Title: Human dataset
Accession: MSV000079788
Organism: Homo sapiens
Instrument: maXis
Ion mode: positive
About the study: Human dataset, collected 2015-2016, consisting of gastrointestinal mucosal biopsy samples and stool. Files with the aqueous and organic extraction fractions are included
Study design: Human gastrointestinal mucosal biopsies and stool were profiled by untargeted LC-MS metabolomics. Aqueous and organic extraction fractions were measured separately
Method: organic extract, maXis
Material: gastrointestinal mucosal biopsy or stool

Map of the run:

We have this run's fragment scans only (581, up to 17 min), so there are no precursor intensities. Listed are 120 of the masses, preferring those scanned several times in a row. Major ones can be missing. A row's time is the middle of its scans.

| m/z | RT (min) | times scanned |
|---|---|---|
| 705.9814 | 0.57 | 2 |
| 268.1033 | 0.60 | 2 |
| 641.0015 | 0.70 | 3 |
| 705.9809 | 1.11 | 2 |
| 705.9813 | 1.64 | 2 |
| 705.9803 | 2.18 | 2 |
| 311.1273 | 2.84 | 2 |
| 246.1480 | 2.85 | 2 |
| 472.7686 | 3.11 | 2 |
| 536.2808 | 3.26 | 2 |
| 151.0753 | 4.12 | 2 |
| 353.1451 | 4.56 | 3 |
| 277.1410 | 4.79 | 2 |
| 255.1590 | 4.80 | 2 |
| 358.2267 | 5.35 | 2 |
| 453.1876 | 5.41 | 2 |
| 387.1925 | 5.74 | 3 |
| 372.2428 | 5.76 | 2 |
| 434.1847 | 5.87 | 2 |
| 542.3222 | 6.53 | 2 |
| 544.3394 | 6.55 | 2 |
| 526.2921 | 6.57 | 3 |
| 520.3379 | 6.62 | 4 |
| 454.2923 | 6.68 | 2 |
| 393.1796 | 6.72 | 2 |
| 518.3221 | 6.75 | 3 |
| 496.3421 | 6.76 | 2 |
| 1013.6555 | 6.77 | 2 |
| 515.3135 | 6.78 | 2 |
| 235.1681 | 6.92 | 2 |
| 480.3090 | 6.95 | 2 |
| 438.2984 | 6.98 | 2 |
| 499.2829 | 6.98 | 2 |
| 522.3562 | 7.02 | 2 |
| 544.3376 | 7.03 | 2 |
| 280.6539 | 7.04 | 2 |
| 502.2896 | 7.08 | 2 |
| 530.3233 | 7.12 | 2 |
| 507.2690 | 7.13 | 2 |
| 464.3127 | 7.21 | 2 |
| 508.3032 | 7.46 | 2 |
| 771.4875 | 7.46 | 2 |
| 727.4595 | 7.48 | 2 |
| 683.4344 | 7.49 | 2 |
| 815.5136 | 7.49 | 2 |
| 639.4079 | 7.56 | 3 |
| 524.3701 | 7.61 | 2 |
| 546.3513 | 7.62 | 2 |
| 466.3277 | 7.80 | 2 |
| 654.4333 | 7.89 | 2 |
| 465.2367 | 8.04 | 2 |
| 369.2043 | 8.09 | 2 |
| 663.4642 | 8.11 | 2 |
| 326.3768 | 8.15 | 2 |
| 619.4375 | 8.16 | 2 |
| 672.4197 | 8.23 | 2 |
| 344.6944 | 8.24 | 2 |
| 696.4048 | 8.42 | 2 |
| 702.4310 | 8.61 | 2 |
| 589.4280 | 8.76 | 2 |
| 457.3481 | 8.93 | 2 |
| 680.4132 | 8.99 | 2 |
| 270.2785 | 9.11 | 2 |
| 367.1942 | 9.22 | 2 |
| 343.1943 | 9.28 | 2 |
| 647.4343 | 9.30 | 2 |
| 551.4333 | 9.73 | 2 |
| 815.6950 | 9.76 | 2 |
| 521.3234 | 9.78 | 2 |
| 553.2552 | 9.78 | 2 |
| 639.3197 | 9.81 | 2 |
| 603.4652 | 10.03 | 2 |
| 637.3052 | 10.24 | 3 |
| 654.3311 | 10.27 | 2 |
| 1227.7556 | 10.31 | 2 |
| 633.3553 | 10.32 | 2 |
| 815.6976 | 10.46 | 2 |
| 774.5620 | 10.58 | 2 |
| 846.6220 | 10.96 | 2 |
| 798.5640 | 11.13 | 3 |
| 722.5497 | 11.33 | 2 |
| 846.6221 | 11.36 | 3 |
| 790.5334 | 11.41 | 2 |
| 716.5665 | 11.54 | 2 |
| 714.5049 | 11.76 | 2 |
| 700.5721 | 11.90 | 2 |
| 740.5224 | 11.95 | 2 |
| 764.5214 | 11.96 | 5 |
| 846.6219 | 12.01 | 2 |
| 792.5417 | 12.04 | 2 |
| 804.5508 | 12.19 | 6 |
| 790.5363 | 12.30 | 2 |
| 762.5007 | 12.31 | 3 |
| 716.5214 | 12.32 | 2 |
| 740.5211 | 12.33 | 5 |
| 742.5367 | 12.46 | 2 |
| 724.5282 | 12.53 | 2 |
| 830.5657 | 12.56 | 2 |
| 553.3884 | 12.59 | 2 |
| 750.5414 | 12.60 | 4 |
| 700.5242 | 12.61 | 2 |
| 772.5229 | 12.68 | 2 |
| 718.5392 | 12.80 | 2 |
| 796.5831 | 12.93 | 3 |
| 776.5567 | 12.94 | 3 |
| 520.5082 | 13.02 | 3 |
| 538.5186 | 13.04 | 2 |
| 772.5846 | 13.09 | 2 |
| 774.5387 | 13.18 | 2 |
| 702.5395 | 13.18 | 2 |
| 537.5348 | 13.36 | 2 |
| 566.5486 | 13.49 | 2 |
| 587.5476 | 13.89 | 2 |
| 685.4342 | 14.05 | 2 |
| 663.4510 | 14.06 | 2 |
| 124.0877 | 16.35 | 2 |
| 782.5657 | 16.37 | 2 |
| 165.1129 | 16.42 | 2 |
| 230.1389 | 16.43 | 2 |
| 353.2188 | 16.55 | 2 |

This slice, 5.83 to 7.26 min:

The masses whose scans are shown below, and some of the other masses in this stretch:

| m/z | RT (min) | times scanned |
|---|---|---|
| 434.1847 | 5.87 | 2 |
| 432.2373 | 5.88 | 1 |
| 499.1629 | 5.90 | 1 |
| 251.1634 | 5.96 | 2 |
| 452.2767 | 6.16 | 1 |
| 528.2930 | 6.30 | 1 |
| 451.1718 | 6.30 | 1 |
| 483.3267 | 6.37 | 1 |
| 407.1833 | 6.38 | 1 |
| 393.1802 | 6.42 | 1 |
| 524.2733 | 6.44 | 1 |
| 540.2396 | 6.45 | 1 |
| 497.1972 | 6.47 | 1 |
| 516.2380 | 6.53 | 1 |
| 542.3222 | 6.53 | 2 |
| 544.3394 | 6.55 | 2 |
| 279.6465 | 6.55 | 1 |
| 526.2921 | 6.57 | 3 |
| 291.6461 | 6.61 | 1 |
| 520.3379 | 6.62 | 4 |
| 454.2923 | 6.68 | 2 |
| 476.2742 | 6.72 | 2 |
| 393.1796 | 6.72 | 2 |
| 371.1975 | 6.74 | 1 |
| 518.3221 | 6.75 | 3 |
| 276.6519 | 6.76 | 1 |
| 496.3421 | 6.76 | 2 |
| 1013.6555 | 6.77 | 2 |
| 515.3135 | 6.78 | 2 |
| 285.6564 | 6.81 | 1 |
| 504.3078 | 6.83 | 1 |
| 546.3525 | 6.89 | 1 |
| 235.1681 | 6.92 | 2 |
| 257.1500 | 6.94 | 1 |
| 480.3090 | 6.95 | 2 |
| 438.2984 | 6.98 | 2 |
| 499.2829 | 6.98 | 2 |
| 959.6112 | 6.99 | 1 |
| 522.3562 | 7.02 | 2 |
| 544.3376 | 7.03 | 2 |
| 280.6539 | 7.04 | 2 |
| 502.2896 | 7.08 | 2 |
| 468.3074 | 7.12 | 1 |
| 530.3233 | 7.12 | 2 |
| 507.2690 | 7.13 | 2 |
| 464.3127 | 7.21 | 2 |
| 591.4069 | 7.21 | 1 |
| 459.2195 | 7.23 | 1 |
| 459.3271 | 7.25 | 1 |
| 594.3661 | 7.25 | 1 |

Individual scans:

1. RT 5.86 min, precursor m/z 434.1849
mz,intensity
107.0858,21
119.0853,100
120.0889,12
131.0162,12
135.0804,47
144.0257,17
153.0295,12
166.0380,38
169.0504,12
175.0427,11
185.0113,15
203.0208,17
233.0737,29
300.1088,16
Small ions: 119.0853 C9H11+, 107.0858 C8H11+.

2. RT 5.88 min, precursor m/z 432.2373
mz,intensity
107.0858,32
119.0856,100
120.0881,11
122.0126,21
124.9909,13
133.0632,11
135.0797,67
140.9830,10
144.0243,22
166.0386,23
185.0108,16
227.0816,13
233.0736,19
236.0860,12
Ion formula C24H34NO6+; adduct and structure open. (p = 0.97)

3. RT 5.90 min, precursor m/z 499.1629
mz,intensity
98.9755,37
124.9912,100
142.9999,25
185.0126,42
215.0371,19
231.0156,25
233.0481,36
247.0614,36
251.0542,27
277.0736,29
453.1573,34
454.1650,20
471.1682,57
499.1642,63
Tentative formulas, best first: C23H33O8P2+ 0.19. Neutral losses: CO to 471.1682, CH2O2 to 453.1573.

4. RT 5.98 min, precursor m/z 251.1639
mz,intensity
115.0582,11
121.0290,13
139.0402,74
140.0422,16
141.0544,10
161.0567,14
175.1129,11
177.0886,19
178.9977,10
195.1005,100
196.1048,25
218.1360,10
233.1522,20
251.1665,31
Ion C15H23O3+, likely [M+H]+ of C15H22O3; structure open.

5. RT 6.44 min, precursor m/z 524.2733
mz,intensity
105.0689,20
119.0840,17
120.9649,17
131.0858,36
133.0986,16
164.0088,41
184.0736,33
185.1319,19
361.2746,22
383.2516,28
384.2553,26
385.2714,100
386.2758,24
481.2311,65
Tentative formulas, best first: C25H44NNaO7P+ 0.09. Neutral losses: C2H8NO4P to 383.2516. Small ions: 131.0858 C10H11+.

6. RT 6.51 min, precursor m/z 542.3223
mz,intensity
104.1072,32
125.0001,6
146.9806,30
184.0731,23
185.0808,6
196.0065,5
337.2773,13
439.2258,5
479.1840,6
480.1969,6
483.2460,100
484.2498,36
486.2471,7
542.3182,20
Ion C26H50NNaO7P+, likely [M+Na]+ of C26H50NO7P; structure open. (p = 0.95) Likely class: Glycerophospholipids.

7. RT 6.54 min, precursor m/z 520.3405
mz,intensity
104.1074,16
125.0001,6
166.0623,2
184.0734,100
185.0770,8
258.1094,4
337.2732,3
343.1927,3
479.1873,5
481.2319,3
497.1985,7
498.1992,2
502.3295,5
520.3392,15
Lipid: LPC 18:2 (C26H50NO7P, [M+H]+).

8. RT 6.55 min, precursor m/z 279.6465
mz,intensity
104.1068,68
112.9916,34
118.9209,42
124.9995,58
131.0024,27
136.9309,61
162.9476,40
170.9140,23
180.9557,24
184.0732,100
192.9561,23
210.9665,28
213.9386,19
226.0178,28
Unknown.

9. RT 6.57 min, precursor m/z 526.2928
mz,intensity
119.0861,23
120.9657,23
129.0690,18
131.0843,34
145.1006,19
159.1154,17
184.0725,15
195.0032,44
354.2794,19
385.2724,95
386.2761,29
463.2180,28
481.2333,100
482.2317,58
Tentative composition C27H45NO7P+. (p = 0.84) Likely class: Glycerophospholipids.

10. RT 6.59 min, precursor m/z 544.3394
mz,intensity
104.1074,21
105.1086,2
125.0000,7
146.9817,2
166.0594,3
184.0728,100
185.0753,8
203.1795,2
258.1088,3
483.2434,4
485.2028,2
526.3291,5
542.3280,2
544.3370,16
Lipid: LPC 20:4 (C28H50NO7P, [M+H]+).

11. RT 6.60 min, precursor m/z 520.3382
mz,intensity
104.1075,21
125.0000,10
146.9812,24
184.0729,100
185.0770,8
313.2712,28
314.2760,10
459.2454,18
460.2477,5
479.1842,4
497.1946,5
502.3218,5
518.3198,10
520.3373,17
Ion C26H51NO7P+, likely [M+H]+ of C26H50NO7P; structure open. (p = 0.97) Likely class: Glycerophospholipids.

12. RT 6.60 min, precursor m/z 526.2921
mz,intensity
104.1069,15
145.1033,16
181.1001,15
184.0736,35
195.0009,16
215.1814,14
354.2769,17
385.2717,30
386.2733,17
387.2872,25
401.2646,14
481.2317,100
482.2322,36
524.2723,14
Ion formula C27H45NO7P+; adduct and structure open. (p = 0.97) Likely class: Glycerophospholipids. This scan alone may not settle the call.

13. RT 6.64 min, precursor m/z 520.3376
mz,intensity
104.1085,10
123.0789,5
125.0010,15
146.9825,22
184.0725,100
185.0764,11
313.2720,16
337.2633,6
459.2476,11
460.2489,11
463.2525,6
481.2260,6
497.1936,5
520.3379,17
Ion C26H51NO7P+, likely [M+H]+ of C26H50NO7P; structure open. (p = 0.94) Likely class: Glycerophospholipids.

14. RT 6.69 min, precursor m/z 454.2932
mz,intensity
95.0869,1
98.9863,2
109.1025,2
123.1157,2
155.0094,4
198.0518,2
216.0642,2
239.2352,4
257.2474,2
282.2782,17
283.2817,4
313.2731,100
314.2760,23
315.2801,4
lysophosphatidylethanolamine; LPE 16:0; C21H44NO7P; [M+H]+.

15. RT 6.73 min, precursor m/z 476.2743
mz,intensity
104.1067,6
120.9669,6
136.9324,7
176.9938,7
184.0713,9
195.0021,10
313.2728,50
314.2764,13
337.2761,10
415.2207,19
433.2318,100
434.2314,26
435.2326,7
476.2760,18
Comes out with scan 14, and together they fit one molecule, C21H44NO7P, as [M+H]+ there and [M+Na]+ here. [M+Na]+ of C21H44NO7P. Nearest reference: LPE 16:0; the fit is partial. Class: lysophosphatidylethanolamine.

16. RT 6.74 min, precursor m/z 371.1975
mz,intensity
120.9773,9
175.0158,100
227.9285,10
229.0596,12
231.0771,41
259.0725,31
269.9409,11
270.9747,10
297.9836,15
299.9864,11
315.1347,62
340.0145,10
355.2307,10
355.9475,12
Tentative composition C19H32O5P+. This scan alone may not settle the call. (p = 0.71)

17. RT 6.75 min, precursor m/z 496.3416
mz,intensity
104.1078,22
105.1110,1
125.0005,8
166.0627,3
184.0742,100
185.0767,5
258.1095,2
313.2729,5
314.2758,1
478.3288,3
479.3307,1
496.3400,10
Ion formula C24H51NO7P+; adduct and structure open. (p = 0.99) Likely class: Glycerophospholipids.

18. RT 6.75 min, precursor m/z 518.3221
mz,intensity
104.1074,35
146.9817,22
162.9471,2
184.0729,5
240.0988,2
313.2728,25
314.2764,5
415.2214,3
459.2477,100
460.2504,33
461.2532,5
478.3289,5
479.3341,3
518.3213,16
Lipid LPC 16:0 (C24H50NO7P, [M+Na]+); chains and positions are not fixed. (p = 0.96)

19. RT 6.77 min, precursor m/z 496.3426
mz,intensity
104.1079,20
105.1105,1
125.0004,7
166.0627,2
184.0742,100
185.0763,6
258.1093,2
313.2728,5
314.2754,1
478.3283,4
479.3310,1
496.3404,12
Elutes with scan 18, and the two masses fit one molecule, C24H50NO7P, as [M+Na]+ there and [M+H]+ here. The ion is then C24H51NO7P+.

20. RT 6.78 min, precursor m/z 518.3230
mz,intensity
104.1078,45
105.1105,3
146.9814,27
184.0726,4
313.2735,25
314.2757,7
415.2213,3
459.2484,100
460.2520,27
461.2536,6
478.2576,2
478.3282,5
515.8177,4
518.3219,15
Ion formula C24H50NNaO7P+; adduct and structure open. (p = 1.00) Likely class: Glycerophospholipids.

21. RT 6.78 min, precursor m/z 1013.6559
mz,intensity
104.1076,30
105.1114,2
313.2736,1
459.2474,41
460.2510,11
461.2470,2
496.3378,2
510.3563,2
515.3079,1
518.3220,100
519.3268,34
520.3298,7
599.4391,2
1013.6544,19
Comes out with scan 18, and the two masses fit one molecule, C24H50NO7P, as [M+Na]+ there and [2M+Na]+ here. That would make the ion C48H100N2NaO14P2+.

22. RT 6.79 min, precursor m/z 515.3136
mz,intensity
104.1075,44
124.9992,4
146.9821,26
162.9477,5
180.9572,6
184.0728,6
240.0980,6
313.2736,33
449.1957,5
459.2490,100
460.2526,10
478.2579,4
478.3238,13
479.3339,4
Neutral losses: C4H8 to 459.2490. Small ions: 104.1075 C5H14NO+.

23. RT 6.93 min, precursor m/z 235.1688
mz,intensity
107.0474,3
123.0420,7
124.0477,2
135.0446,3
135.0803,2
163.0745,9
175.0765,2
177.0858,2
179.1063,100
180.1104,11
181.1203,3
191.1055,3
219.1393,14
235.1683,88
Likely 3,5-Ditert-butyl-4-hydroxybenzaldehyde, CC(C)(C)c1cc(C=O)cc(C(C)(C)C)c1O (C15H22O2, [M+H]+). (p = 0.87).
Possible structures for C15H22O2 [M+H]+ (probability): 3,5-Ditert-butyl-4-hydroxybenzaldehyde, CC(C)(C)c1cc(C=O)cc(C(C)(C)C)c1O: 0.87 | 3,5-Di-tert-butylsalicylaldehyde, CC(C)(C)c1cc(C=O)c(O)c(C(C)(C)C)c1: 0.05 | something else: 0.08

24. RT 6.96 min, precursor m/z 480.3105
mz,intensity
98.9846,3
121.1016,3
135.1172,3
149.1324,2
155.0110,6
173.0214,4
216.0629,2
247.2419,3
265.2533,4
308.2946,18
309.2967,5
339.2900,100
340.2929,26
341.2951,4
[M+H]+ of LPE 18:1, C23H46NO7P; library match, given at the level the spectrum supports. (lysophosphatidylethanolamine)

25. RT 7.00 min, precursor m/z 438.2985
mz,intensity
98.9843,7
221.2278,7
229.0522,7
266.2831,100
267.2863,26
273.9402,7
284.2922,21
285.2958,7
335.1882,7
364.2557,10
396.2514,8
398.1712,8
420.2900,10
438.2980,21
A weak lead: LPE O-16:1, C21H44NO6P, [M+H]+. (p = 0.59)

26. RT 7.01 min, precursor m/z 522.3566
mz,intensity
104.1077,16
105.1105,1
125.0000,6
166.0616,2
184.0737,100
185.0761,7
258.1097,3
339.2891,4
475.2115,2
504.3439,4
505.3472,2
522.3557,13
[M+H]+ of LPC 18:1, C26H52NO7P (rule-based lipid annotation). The chain is known only by its carbons and double bonds.

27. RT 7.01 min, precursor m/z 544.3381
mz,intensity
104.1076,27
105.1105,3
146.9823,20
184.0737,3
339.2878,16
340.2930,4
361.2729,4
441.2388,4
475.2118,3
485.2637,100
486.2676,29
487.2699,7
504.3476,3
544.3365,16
Comes out with scan 26, and together they fit one molecule, C26H52NO7P, as [M+H]+ there and [M+Na]+ here. That would make the ion C26H52NNaO7P+.

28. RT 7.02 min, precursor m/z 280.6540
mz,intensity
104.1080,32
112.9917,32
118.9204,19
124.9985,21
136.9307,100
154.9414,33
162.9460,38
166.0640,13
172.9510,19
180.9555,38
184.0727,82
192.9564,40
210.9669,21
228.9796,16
Reads as inorganic or metal-containing ion. (p = 0.80)

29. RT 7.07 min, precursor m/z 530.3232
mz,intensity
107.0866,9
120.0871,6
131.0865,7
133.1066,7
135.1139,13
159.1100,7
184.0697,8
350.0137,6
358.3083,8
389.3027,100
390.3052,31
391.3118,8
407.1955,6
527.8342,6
Ion formula C27H49NO7P+; adduct and structure open. (p = 1.00) Likely class: Glycerophospholipids.

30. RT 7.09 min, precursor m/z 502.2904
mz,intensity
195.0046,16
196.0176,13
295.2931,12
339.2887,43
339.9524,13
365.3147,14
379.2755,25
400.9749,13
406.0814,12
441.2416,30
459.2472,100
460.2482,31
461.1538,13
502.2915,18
A weak lead: LPE 18:1, C23H46NO7P, [M+Na]+. (p = 0.59)

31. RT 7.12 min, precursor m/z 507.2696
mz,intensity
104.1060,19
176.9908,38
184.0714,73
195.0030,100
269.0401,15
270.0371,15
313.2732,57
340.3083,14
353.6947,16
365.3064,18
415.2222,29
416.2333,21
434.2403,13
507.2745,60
Small ions: 104.1060 C5H14NO+.

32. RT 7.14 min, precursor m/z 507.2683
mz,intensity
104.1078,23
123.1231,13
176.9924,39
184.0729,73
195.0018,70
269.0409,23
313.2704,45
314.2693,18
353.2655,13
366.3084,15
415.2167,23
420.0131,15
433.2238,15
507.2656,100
Small ions: 104.1078 C5H14NO+.

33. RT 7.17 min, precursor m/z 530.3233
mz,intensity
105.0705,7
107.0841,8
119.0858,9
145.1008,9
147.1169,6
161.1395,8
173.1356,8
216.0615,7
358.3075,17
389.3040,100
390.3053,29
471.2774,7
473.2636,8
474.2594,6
lysophosphatidylethanolamine; LPE 22:4; C27H48NO7P; [M+H]+. The chain is known only by its carbons and double bonds.

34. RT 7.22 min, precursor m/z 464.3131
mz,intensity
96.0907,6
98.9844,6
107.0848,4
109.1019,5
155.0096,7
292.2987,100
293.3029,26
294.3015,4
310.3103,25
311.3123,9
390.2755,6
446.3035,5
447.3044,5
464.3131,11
C23H46NO6P, [M+H]+: LPE O-18:2 or an isomer (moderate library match). (ether lysophosphatidylethanolamine)

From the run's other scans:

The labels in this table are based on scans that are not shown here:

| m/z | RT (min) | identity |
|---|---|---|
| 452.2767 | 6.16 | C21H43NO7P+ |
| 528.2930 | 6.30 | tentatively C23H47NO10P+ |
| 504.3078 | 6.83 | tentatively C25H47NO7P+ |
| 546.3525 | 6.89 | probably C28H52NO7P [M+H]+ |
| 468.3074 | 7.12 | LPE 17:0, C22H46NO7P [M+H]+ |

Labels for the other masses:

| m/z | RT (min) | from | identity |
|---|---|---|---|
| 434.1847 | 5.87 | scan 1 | no label |
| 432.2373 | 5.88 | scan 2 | C24H34NO6+ |
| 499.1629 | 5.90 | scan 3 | no label |
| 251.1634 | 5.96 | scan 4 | probably C15H22O3 [M+H]+ |
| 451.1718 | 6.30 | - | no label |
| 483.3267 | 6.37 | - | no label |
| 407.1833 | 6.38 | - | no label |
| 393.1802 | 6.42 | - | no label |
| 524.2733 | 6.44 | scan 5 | no label |
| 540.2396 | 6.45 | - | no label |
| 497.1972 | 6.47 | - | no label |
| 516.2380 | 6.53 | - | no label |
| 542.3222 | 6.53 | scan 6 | probably C26H50NO7P [M+Na]+ |
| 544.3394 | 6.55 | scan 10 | LPC 20:4, C28H50NO7P [M+H]+ |
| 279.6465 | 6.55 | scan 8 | no label |
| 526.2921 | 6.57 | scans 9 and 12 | tentatively C27H45NO7P+ |
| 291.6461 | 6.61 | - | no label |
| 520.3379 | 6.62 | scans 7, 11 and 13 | LPC 18:2, C26H50NO7P [M+H]+ |
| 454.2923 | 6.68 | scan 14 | LPE 16:0, C21H44NO7P [M+H]+ |
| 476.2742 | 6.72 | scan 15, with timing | probably [M+Na]+ of the molecule that gives 454.2923 (LPE 16:0) |
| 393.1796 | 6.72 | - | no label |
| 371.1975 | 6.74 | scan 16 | tentatively C19H32O5P+ |
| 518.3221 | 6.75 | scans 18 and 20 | LPC 16:0, C24H50NO7P [M+Na]+ |
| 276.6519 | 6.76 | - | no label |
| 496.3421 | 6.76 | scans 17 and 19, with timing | probably [M+H]+ of the molecule that gives 518.3221 (LPC 16:0) |
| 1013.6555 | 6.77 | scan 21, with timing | probably [2M+Na]+ of the molecule that gives 518.3221 (LPC 16:0) |
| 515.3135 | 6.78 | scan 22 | no label |
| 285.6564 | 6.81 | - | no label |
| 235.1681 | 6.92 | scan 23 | likely 3,5-Ditert-butyl-4-hydroxybenzaldehyde, C15H22O2 [M+H]+, usually a lab contaminant |
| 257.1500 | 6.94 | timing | probably [M+Na]+ of the molecule that gives 235.1681 (likely 3,5-Ditert-butyl-4-hydroxybenzaldehyde), usually a lab contaminant |
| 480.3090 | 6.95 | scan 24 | putatively LPE 18:1, C23H46NO7P [M+H]+ |
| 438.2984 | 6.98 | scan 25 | tentatively LPE O-16:1, C21H44NO6P [M+H]+ |
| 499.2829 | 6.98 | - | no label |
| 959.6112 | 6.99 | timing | probably [2M+H]+ of the molecule that gives 480.3090 (putatively LPE 18:1) |
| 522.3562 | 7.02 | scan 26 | LPC 18:1, C26H52NO7P [M+H]+ |
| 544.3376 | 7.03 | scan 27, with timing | probably [M+Na]+ of the molecule that gives 522.3562 (LPC 18:1) |
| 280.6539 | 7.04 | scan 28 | probably an inorganic or metal-containing ion |
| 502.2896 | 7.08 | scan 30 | tentatively LPE 18:1, C23H46NO7P [M+Na]+ |
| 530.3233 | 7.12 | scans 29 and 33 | LPE 22:4, C27H48NO7P [M+H]+ |
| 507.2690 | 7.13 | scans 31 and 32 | no label |
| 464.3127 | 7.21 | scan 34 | tentatively LPE O-18:2 or an isomer, C23H46NO6P [M+H]+ |
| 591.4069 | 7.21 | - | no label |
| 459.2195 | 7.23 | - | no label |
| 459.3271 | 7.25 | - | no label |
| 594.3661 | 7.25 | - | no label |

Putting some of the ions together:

- At 6.68 min, 2 masses probably come from one molecule, LPE 16:0 (C21H44NO7P): 454.2923 [M+H]+ and 476.2742 [M+Na]+.
- At 6.75 min, 3 masses probably come from one molecule, LPC 16:0 (C24H50NO7P): 518.3221 [M+Na]+, 496.3421 [M+H]+ and 1013.6555 [2M+Na]+.
- At 6.92 min, 2 masses probably come from one molecule, likely 3,5-Ditert-butyl-4-hydroxybenzaldehyde (C15H22O2), usually a lab contaminant: 235.1681 [M+H]+ and 257.1500 [M+Na]+.
- At 6.95 min, 2 masses probably come from one molecule, putatively LPE 18:1 (C23H46NO7P): 480.3090 [M+H]+ and 959.6112 [2M+H]+.
- At 7.02 min, 2 masses probably come from one molecule, LPC 18:1 (C26H52NO7P): 522.3562 [M+H]+ and 544.3376 [M+Na]+.